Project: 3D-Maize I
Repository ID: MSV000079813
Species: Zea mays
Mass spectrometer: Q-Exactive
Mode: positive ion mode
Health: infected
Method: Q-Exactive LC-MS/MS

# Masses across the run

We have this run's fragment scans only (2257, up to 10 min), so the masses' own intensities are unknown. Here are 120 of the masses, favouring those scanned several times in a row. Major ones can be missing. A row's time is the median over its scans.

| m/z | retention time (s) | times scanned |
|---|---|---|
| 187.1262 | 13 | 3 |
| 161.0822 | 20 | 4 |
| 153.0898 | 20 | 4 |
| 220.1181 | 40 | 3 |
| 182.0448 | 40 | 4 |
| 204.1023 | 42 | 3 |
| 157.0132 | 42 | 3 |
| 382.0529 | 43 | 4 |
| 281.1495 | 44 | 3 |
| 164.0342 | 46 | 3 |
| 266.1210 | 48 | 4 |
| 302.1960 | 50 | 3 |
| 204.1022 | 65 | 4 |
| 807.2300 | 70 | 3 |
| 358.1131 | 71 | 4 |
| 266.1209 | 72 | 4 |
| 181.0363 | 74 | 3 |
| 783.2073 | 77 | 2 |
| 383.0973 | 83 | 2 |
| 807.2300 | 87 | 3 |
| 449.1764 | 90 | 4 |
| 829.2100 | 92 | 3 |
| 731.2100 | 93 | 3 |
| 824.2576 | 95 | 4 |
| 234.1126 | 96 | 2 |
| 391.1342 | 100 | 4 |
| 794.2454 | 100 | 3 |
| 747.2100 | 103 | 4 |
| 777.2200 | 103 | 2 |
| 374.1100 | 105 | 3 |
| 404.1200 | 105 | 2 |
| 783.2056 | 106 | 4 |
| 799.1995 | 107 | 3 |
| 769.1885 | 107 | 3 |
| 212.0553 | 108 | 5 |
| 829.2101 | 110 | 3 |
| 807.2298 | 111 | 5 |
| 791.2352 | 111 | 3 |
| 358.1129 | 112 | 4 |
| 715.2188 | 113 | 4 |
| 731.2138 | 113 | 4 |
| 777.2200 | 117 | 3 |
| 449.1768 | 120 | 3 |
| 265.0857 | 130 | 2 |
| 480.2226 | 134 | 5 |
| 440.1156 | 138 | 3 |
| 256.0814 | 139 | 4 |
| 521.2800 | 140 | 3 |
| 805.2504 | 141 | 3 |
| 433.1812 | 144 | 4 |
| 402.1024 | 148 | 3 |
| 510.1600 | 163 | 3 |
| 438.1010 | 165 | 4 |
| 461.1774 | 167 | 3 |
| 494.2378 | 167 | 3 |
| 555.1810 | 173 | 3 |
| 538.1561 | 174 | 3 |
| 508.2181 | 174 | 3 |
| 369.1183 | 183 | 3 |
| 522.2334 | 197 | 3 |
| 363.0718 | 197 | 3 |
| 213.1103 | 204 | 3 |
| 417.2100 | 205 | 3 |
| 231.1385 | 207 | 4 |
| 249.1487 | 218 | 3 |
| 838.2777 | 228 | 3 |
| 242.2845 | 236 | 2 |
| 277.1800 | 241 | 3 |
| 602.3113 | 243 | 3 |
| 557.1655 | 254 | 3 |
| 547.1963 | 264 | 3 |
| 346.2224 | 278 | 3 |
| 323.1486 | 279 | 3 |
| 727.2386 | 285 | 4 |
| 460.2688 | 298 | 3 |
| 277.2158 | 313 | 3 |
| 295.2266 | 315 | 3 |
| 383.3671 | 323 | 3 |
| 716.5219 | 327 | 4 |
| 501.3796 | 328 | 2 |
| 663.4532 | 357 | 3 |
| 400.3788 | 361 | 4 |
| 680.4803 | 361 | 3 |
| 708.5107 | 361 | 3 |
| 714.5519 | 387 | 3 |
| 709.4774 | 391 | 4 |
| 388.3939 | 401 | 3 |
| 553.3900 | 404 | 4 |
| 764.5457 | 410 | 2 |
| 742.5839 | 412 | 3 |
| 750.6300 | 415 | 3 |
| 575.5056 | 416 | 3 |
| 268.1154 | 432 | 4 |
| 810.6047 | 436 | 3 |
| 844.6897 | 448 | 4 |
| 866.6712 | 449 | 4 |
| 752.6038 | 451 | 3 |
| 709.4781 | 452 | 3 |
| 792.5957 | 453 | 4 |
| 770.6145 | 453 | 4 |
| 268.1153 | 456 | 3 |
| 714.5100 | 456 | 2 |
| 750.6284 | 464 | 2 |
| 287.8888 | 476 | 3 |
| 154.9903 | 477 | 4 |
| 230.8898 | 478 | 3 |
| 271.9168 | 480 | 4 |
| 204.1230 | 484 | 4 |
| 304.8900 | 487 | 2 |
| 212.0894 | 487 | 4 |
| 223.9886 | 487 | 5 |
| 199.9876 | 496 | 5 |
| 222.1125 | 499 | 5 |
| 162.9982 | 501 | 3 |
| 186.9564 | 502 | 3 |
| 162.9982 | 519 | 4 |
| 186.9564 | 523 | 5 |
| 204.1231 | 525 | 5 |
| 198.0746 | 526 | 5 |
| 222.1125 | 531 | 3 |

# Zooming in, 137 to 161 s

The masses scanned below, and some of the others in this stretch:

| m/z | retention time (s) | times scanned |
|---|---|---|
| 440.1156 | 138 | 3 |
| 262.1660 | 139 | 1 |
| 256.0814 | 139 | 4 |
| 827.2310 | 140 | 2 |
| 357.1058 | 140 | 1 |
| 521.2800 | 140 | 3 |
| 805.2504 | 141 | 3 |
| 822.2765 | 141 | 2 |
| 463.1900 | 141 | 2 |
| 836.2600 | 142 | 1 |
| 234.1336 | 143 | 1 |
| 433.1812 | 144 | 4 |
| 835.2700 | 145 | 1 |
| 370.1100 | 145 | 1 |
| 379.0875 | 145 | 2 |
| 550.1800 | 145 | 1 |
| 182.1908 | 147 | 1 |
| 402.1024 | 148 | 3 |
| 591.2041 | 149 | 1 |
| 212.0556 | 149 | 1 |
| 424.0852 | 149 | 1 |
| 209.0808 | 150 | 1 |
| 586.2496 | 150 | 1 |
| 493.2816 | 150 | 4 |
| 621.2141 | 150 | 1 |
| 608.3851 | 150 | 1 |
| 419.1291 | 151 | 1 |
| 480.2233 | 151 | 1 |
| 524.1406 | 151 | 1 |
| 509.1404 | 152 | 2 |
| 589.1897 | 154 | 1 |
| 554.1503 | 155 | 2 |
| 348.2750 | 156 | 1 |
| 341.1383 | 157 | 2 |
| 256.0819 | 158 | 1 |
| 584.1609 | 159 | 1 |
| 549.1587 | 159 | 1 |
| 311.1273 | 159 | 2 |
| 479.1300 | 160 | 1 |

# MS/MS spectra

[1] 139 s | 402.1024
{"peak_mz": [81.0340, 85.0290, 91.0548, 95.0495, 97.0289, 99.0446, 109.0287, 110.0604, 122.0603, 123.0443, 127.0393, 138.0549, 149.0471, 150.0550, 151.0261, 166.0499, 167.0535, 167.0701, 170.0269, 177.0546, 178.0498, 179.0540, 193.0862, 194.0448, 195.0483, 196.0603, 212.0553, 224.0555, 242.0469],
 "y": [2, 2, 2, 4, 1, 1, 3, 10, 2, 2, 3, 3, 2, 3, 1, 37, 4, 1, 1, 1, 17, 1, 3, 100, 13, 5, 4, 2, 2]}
Likely formula C16H19NO11 ([M+H]+, ion C16H20NO11+). A better scan would help confirm this.

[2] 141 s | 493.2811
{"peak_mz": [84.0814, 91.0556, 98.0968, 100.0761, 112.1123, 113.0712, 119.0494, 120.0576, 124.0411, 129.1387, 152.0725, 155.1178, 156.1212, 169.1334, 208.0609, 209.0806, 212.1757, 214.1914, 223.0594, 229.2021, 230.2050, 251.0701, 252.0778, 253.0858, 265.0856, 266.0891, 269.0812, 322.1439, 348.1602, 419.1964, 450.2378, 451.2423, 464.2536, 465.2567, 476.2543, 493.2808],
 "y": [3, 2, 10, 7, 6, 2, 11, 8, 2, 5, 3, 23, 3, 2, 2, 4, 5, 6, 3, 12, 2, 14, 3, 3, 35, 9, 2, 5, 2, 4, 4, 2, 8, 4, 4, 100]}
Neutral losses: NH3 to 476.2543. Fragments: 265.0856 C17H13O3+, 251.0701 C16H11O3+, 229.2021 C11H25N4O+, 155.1178 C8H15N2O+, 119.0494 C8H7O+, 98.0968 C6H12N+. Likely formula C28H36N4O4 ([M+H]+, ion C28H37N4O4+).
Structure candidates for C28H36N4O4 [M+H]+, most likely first:
  O=C1C2c3cc(ccc3OC2c2ccc(O)cc2)C2CC(O)=NCCCN1CCCCNCCCN2, p=0.27
  O=C1CC2NCCCNCCCCN(CCCN1)C(=O)C=Cc1ccc(O)c(c1)Oc1ccc2cc1, p=0.15
  O=C1CC2NCCCNCCCCN(CCCN1)C(=O)C1c3c(cccc32)OC1c1ccc(O)cc1, p=0.14
  other, p=0.44

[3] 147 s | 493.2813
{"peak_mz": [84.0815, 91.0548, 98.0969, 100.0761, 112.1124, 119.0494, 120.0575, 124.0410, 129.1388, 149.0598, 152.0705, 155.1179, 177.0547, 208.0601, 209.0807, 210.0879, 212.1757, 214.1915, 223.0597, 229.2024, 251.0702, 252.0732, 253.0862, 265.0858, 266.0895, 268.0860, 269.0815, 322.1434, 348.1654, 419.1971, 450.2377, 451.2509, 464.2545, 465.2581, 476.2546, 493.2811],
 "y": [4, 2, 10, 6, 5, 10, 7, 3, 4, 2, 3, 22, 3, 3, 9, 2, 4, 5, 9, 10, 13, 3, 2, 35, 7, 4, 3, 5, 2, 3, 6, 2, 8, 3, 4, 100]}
Neutral losses: NH3 to 476.2546. Fragment formulas: 265.0858 C17H13O3+, 251.0702 C16H11O3+, 229.2024 C11H25N4O+, 155.1179 C8H15N2O+. Likely formula C28H36N4O4 ([M+H]+, ion C28H37N4O4+).
Structure candidates for C28H36N4O4 [M+H]+, most likely first:
  O=C1C2c3cc(ccc3OC2c2ccc(O)cc2)C2CC(O)=NCCCN1CCCCNCCCN2, p=0.27
  O=C1CC2NCCCNCCCCN(CCCN1)C(=O)C=Cc1ccc(O)c(c1)Oc1ccc2cc1, p=0.15
  O=C1CC2NCCCNCCCCN(CCCN1)C(=O)C1c3c(cccc32)OC1c1ccc(O)cc1, p=0.14
  other, p=0.44

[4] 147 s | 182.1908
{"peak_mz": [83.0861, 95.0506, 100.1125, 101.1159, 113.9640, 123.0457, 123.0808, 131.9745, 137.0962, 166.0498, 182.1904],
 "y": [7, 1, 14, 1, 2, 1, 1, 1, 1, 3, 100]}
Fragment formulas: 100.1125 C6H14N+, 83.0861 C6H11+. Ion formula C12H24N+; adduct and structure open. Class: Organonitrogen compounds.

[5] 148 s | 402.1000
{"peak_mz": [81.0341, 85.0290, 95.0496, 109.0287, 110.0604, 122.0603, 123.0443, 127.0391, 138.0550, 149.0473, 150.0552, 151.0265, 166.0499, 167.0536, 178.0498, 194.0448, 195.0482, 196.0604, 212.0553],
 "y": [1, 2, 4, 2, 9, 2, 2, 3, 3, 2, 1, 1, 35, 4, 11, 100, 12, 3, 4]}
Small ions: 110.0604 C6H8NO+. Candidate ion formulas, none certain: C20H20NO6S+, score 0.42; C12H24N3O8S2+, score 0.15.

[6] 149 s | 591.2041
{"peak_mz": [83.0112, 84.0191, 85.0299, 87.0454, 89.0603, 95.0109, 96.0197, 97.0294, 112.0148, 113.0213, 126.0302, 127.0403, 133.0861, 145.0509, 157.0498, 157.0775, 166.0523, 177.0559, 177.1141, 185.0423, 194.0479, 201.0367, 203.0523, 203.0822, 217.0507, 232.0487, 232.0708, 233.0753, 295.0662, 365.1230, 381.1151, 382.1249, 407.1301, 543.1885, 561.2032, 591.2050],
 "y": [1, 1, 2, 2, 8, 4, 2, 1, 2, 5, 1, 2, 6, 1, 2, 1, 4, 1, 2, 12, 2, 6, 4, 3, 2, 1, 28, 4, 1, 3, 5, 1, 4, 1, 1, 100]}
Assigned product ions: 201.0367 C6H10NaO6+, 185.0423 C6H10NaO5+, 133.0861 C6H13O3+, 89.0603 C4H9O2+. Likely formula C27H36O13 ([M+Na]+, ion C27H36NaO13+).
Structure candidates for C27H36O13 [M+Na]+, most likely first:
  Citrusin B, COc1cc(C(O)C(CO)Oc2c(OC)cc(C=CCO)cc2OC)ccc1OC1OC(CO)C(O)C(O)C1O, p=0.06
  COc1cc(C(O)C(COC2OC(CO)C(O)C(O)C2O)Oc2c(OC)cc(C=CCO)cc2OC)ccc1O, p=0.05
  Guaiacylglycerol beta-sinapyl ether 7-O-glucoside, COc1cc(C(OC2OC(CO)C(O)C(O)C2O)C(CO)Oc2c(OC)cc(C=CCO)cc2OC)ccc1O, p=0.05
  other, p=0.84

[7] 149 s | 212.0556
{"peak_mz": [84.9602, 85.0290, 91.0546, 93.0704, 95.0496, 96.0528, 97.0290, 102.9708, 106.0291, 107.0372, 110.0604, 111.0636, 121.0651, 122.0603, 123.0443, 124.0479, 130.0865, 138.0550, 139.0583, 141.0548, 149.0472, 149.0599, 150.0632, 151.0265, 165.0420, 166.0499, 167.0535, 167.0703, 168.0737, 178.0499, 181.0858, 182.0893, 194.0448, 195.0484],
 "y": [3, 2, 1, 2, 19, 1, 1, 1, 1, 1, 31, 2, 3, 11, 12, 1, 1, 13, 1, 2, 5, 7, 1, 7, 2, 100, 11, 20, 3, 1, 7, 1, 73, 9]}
Neutral losses: H2O to 194.0448, CH2O2 to 166.0499, C2H2O3 to 138.0550. Fragment formulas: 194.0448 C9H8NO4+, 166.0499 C8H8NO3+, 110.0604 C6H8NO+. Likely DIMBOA, COc1ccc2c(c1)OC(O)C(=O)N2O (C9H9NO5, [M+H]+). Class: Benzoxazines.
Structure candidates for C9H9NO5 [M+H]+, most likely first:
  DIMBOA, COc1ccc2c(c1)OC(O)C(=O)N2O, p=0.78
  other, p=0.22

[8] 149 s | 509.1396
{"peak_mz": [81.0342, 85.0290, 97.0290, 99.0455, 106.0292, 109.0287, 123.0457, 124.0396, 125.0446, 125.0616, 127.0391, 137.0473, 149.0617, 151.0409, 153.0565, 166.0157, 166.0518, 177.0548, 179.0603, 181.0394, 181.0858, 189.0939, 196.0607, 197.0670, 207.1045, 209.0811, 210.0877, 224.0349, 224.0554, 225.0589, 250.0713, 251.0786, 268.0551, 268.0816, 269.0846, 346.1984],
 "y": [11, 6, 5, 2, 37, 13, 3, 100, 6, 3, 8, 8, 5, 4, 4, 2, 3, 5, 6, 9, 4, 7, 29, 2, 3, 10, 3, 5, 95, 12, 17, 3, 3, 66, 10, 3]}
Small ions: 127.0391 C6H7O3+, 124.0396 C6H6NO2+, 109.0287 C6H5O2+, 85.0290 C4H5O2+, 81.0342 C5H5O+. Candidate ion formulas, none certain: C22H25N2O12+, score 0.45.

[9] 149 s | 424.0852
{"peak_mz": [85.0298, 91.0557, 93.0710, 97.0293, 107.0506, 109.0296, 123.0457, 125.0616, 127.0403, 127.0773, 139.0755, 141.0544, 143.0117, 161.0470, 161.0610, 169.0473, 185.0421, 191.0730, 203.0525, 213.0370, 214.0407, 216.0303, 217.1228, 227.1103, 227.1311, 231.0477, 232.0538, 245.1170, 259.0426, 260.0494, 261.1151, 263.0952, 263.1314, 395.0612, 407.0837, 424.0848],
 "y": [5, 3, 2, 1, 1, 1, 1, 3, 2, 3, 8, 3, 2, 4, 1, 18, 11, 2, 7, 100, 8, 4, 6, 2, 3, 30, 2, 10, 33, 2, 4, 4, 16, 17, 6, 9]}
Elutes with scan 1, and the two masses fit one molecule, C16H19NO11, as [M+H]+ there and [M+Na]+ here. So this ion is probably C16H19NNaO11+.

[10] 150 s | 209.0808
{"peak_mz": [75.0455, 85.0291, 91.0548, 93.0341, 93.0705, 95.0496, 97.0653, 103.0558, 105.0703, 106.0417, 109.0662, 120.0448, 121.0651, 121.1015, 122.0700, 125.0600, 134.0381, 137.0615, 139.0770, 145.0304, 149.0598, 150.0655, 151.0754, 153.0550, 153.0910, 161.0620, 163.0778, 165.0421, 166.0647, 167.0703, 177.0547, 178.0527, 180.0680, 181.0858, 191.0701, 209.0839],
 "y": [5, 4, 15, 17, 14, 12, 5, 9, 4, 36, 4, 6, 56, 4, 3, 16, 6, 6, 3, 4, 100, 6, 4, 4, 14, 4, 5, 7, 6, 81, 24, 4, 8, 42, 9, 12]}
Fragments: 167.0703 C9H11O3+, 149.0598 C9H9O2+, 121.0651 C8H9O+. Ion formula C11H13O4+; adduct and structure open.

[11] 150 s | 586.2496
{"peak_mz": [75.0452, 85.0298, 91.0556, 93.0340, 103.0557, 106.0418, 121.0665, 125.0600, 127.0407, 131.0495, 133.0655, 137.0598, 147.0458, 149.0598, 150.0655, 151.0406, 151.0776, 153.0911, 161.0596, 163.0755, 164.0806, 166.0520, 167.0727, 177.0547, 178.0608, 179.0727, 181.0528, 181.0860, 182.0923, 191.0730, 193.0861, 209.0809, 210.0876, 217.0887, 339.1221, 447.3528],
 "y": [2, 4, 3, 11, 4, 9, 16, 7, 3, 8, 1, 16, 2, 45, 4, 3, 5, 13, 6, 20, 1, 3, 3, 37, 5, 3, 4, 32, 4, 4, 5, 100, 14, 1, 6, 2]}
Appears at about the same time as scan 6, and together they fit one molecule, C27H36O13, as [M+Na]+ there and [M+NH4]+ here. Assigned product ions: 209.0809 C11H13O4+, 181.0860 C10H13O3+, 177.0547 C10H9O3+, 163.0755 C10H11O2+, 149.0598 C9H9O2+, 137.0598 C8H9O2+. Tentatively Citrusin B, COc1cc(C(O)C(CO)Oc2c(OC)cc(C=CCO)cc2OC)ccc1OC1OC(CO)C(O)C(O)C1O or a related isomer (C27H36O13, [M+NH4]+).
Structure candidates for C27H36O13 [M+NH4]+, most likely first:
  Citrusin B, COc1cc(C(O)C(CO)Oc2c(OC)cc(C=CCO)cc2OC)ccc1OC1OC(CO)C(O)C(O)C1O, p=0.29
  Guaiacylglycerol beta-sinapyl ether 7-O-glucoside, COc1cc(C(OC2OC(CO)C(O)C(O)C2O)C(CO)Oc2c(OC)cc(C=CCO)cc2OC)ccc1O, p=0.11
  COc1cc(C(O)C(CO)Oc2c(OC)cc(C=CCOC3OC(CO)C(O)C(O)C3O)cc2OC)ccc1O, p=0.03
  other, p=0.57

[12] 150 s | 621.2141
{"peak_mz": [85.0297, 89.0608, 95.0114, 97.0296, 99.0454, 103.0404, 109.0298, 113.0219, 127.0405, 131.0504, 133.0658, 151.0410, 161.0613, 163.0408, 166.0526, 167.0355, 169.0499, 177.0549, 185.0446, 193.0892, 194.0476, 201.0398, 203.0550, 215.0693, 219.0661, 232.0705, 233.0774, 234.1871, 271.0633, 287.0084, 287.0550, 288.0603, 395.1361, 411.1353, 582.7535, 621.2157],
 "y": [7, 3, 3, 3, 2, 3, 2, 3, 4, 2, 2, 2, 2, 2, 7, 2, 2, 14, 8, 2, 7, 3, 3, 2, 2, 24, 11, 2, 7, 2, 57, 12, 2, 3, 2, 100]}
Peaks explained: 287.0550 C15H11O6+, 203.0550 C8H11O6+, 185.0446 C8H9O5+, 177.0549 C10H9O3+. Likely formula C28H38O14 ([M+Na]+, ion C28H38NaO14+).
Structure candidates for C28H38O14 [M+Na]+, most likely first:
  COc1cc(C(O)C(COC2OC(CO)C(O)C(O)C2O)Oc2c(OC)cc(CC=CO)cc2OC)cc(OC)c1O, p=0.10
  COc1cc(C(OC2OC(CO)C(O)C(O)C2O)C(CO)Oc2c(OC)cc(C=CCO)cc2OC)cc(OC)c1O, p=0.09
  COc1cc(C=CCO)cc(OC)c1OC(CO)C(O)c1cc(OC)c(OC2OC(CO)C(O)C(O)C2O)c(OC)c1, p=0.04
  other, p=0.77

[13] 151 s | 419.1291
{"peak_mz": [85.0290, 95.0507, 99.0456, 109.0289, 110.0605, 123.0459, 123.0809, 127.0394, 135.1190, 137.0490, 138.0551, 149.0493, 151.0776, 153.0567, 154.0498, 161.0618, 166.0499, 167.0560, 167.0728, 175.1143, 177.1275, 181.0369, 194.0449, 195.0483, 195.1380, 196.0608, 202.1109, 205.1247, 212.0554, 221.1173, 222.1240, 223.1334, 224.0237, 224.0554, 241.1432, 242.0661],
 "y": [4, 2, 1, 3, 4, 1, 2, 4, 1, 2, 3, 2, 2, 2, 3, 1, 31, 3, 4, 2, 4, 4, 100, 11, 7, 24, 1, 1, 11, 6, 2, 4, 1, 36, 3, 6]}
Appears at about the same time as scan 1, and the two masses fit one molecule, C16H19NO11, as [M+H]+ there and [M+NH4]+ here. So this ion is probably C16H23N2O11+.

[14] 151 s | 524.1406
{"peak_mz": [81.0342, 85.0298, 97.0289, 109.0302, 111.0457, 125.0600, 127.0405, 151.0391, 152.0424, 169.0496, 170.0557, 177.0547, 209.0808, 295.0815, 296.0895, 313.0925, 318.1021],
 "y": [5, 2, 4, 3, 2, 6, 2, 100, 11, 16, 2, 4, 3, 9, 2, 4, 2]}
Assigned product ions: 295.0815 C14H15O7+, 177.0547 C10H9O3+, 169.0496 C8H9O4+, 151.0391 C8H7O3+, 125.0600 C7H9O2+, 81.0342 C5H5O+. Ion formula C23H26NO13+; adduct and structure open.

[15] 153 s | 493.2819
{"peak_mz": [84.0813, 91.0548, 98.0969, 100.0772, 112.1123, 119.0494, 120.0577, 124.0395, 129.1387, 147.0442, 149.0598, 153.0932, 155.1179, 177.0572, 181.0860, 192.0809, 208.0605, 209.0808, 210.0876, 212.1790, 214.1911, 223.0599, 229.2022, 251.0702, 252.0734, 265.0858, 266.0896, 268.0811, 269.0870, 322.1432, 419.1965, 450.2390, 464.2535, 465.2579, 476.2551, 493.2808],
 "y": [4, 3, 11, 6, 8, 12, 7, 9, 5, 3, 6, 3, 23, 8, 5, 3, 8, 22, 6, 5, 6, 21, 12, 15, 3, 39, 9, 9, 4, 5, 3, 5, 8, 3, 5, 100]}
Neutral losses: NH3 to 476.2551. Fragments: 265.0858 C17H13O3+, 209.0808 C11H13O4+, 155.1179 C8H15N2O+. Tentatively O=C1C2c3cc(ccc3OC2c2ccc(O)cc2)C2CC(O)=NCCCN1CCCCNCCCN2 or a related isomer (C28H36N4O4, [M+H]+).
Structure candidates for C28H36N4O4 [M+H]+, most likely first:
  O=C1C2c3cc(ccc3OC2c2ccc(O)cc2)C2CC(O)=NCCCN1CCCCNCCCN2, p=0.38
  O=C1CC2NCCCNCCCCN(CCCN1)C(=O)C=Cc1ccc(O)c(c1)Oc1ccc2cc1, p=0.12
  O=C1CC2NCCCNCCCCN(CCCN1)C(=O)C1c3c(cccc32)OC1c1ccc(O)cc1, p=0.06
  other, p=0.44

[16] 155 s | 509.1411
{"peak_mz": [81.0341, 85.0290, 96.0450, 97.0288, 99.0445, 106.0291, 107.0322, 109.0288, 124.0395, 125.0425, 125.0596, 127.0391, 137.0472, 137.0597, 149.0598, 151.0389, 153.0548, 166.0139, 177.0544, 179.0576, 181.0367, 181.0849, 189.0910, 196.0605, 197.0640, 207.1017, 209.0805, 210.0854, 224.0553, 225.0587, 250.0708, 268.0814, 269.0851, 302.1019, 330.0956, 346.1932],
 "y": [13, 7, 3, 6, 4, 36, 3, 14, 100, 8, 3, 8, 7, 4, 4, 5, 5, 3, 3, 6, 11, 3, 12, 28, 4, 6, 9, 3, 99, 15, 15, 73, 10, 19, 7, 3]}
Small ions: 127.0391 C6H7O3+, 124.0395 C6H6NO2+, 109.0288 C6H5O2+, 85.0290 C4H5O2+, 81.0341 C5H5O+. Candidate ion formulas, none certain: C22H25N2O12+, score 0.34; C17H30N2NaO12S+, score 0.08.

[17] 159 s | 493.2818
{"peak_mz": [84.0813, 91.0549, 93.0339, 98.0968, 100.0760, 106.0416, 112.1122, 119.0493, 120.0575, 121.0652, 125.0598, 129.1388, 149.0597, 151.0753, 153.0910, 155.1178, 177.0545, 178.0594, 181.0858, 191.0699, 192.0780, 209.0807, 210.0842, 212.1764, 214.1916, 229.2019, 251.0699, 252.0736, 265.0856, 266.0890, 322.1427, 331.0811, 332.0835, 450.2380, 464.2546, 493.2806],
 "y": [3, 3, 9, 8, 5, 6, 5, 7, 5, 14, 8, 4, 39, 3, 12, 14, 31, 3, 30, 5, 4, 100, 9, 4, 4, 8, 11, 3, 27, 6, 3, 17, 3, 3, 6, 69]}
Tentatively O=C1C2c3cc(ccc3OC2c2ccc(O)cc2)C2CC(O)=NCCCN1CCCCNCCCN2 or a related isomer (C28H36N4O4, [M+H]+). A better scan would help confirm this.
Structure candidates for C28H36N4O4 [M+H]+, most likely first:
  O=C1C2c3cc(ccc3OC2c2ccc(O)cc2)C2CC(O)=NCCCN1CCCCNCCCN2, p=0.28
  O=C1CC2NCCCNCCCCN(CCCN1)C(=O)C=Cc1ccc(O)c(c1)Oc1ccc2cc1, p=0.10
  O=C1CC2NCCCNCCCCN(CCCN1)C(=O)C1c3c(cccc32)OC1c1ccc(O)cc1, p=0.09
  O=C1CC2NCCCCNCCCN(CCCN1)C(=O)C1c3cc2ccc3OC1c1ccc(O)cc1, p=0.05
  other, p=0.48

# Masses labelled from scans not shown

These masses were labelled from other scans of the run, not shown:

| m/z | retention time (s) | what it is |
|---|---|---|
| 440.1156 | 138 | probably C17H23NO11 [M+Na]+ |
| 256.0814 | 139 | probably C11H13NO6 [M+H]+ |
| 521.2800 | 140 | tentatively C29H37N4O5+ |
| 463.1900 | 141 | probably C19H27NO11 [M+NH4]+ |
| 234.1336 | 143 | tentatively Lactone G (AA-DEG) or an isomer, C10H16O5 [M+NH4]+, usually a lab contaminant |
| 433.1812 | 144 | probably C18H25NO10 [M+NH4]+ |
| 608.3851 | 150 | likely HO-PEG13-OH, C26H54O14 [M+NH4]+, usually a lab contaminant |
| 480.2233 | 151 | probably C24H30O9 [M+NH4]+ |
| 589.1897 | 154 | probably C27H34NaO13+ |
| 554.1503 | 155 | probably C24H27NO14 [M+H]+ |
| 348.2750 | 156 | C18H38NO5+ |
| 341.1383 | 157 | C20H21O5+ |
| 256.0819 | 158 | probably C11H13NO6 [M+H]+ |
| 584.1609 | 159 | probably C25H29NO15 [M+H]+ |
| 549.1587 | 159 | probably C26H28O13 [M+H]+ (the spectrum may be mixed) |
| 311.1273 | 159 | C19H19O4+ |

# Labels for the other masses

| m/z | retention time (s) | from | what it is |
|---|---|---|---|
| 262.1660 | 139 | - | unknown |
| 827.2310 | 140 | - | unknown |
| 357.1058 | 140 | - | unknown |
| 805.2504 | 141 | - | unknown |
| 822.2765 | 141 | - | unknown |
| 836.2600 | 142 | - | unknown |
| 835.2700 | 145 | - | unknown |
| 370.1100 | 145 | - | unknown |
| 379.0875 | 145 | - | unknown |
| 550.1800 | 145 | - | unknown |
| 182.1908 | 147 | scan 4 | C12H24N+ |
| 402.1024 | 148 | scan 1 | probably C16H19NO11 [M+H]+ |
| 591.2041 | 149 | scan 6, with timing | probably [M+Na]+ of the molecule that gives 586.2496 (tentatively Citrusin B or an isomer) |
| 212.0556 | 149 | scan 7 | likely DIMBOA, C9H9NO5 [M+H]+ |
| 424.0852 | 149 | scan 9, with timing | probably [M+Na]+ of the molecule that gives 402.1024 (C16H19NO11) |
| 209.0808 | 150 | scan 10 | C11H13O4+ |
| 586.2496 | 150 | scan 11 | tentatively Citrusin B or an isomer, C27H36O13 [M+NH4]+ |
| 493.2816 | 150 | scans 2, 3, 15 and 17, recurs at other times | tentatively O=C1C2c3cc(ccc3OC2c2ccc(O)cc2)C2CC(O)=NCCCN1CCCCNCCCN2 or an isomer, C28H36N4O4 [M+H]+ (perhaps background, or a peak's tail) |
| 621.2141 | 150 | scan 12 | probably C28H38O14 [M+Na]+ |
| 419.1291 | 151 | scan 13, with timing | probably [M+NH4]+ of the molecule that gives 402.1024 (C16H19NO11) |
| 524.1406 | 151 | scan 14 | C23H26NO13+ |
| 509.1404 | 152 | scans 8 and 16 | unknown |
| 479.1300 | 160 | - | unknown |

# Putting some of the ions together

- At 148 s, 3 masses probably come from one molecule, C16H19NO11: 402.1024 [M+H]+, 424.0852 [M+Na]+ and 419.1291 [M+NH4]+.
- At 150 s, 2 masses probably come from one molecule, tentatively Citrusin B or an isomer (C27H36O13): 586.2496 [M+NH4]+ and 591.2041 [M+Na]+.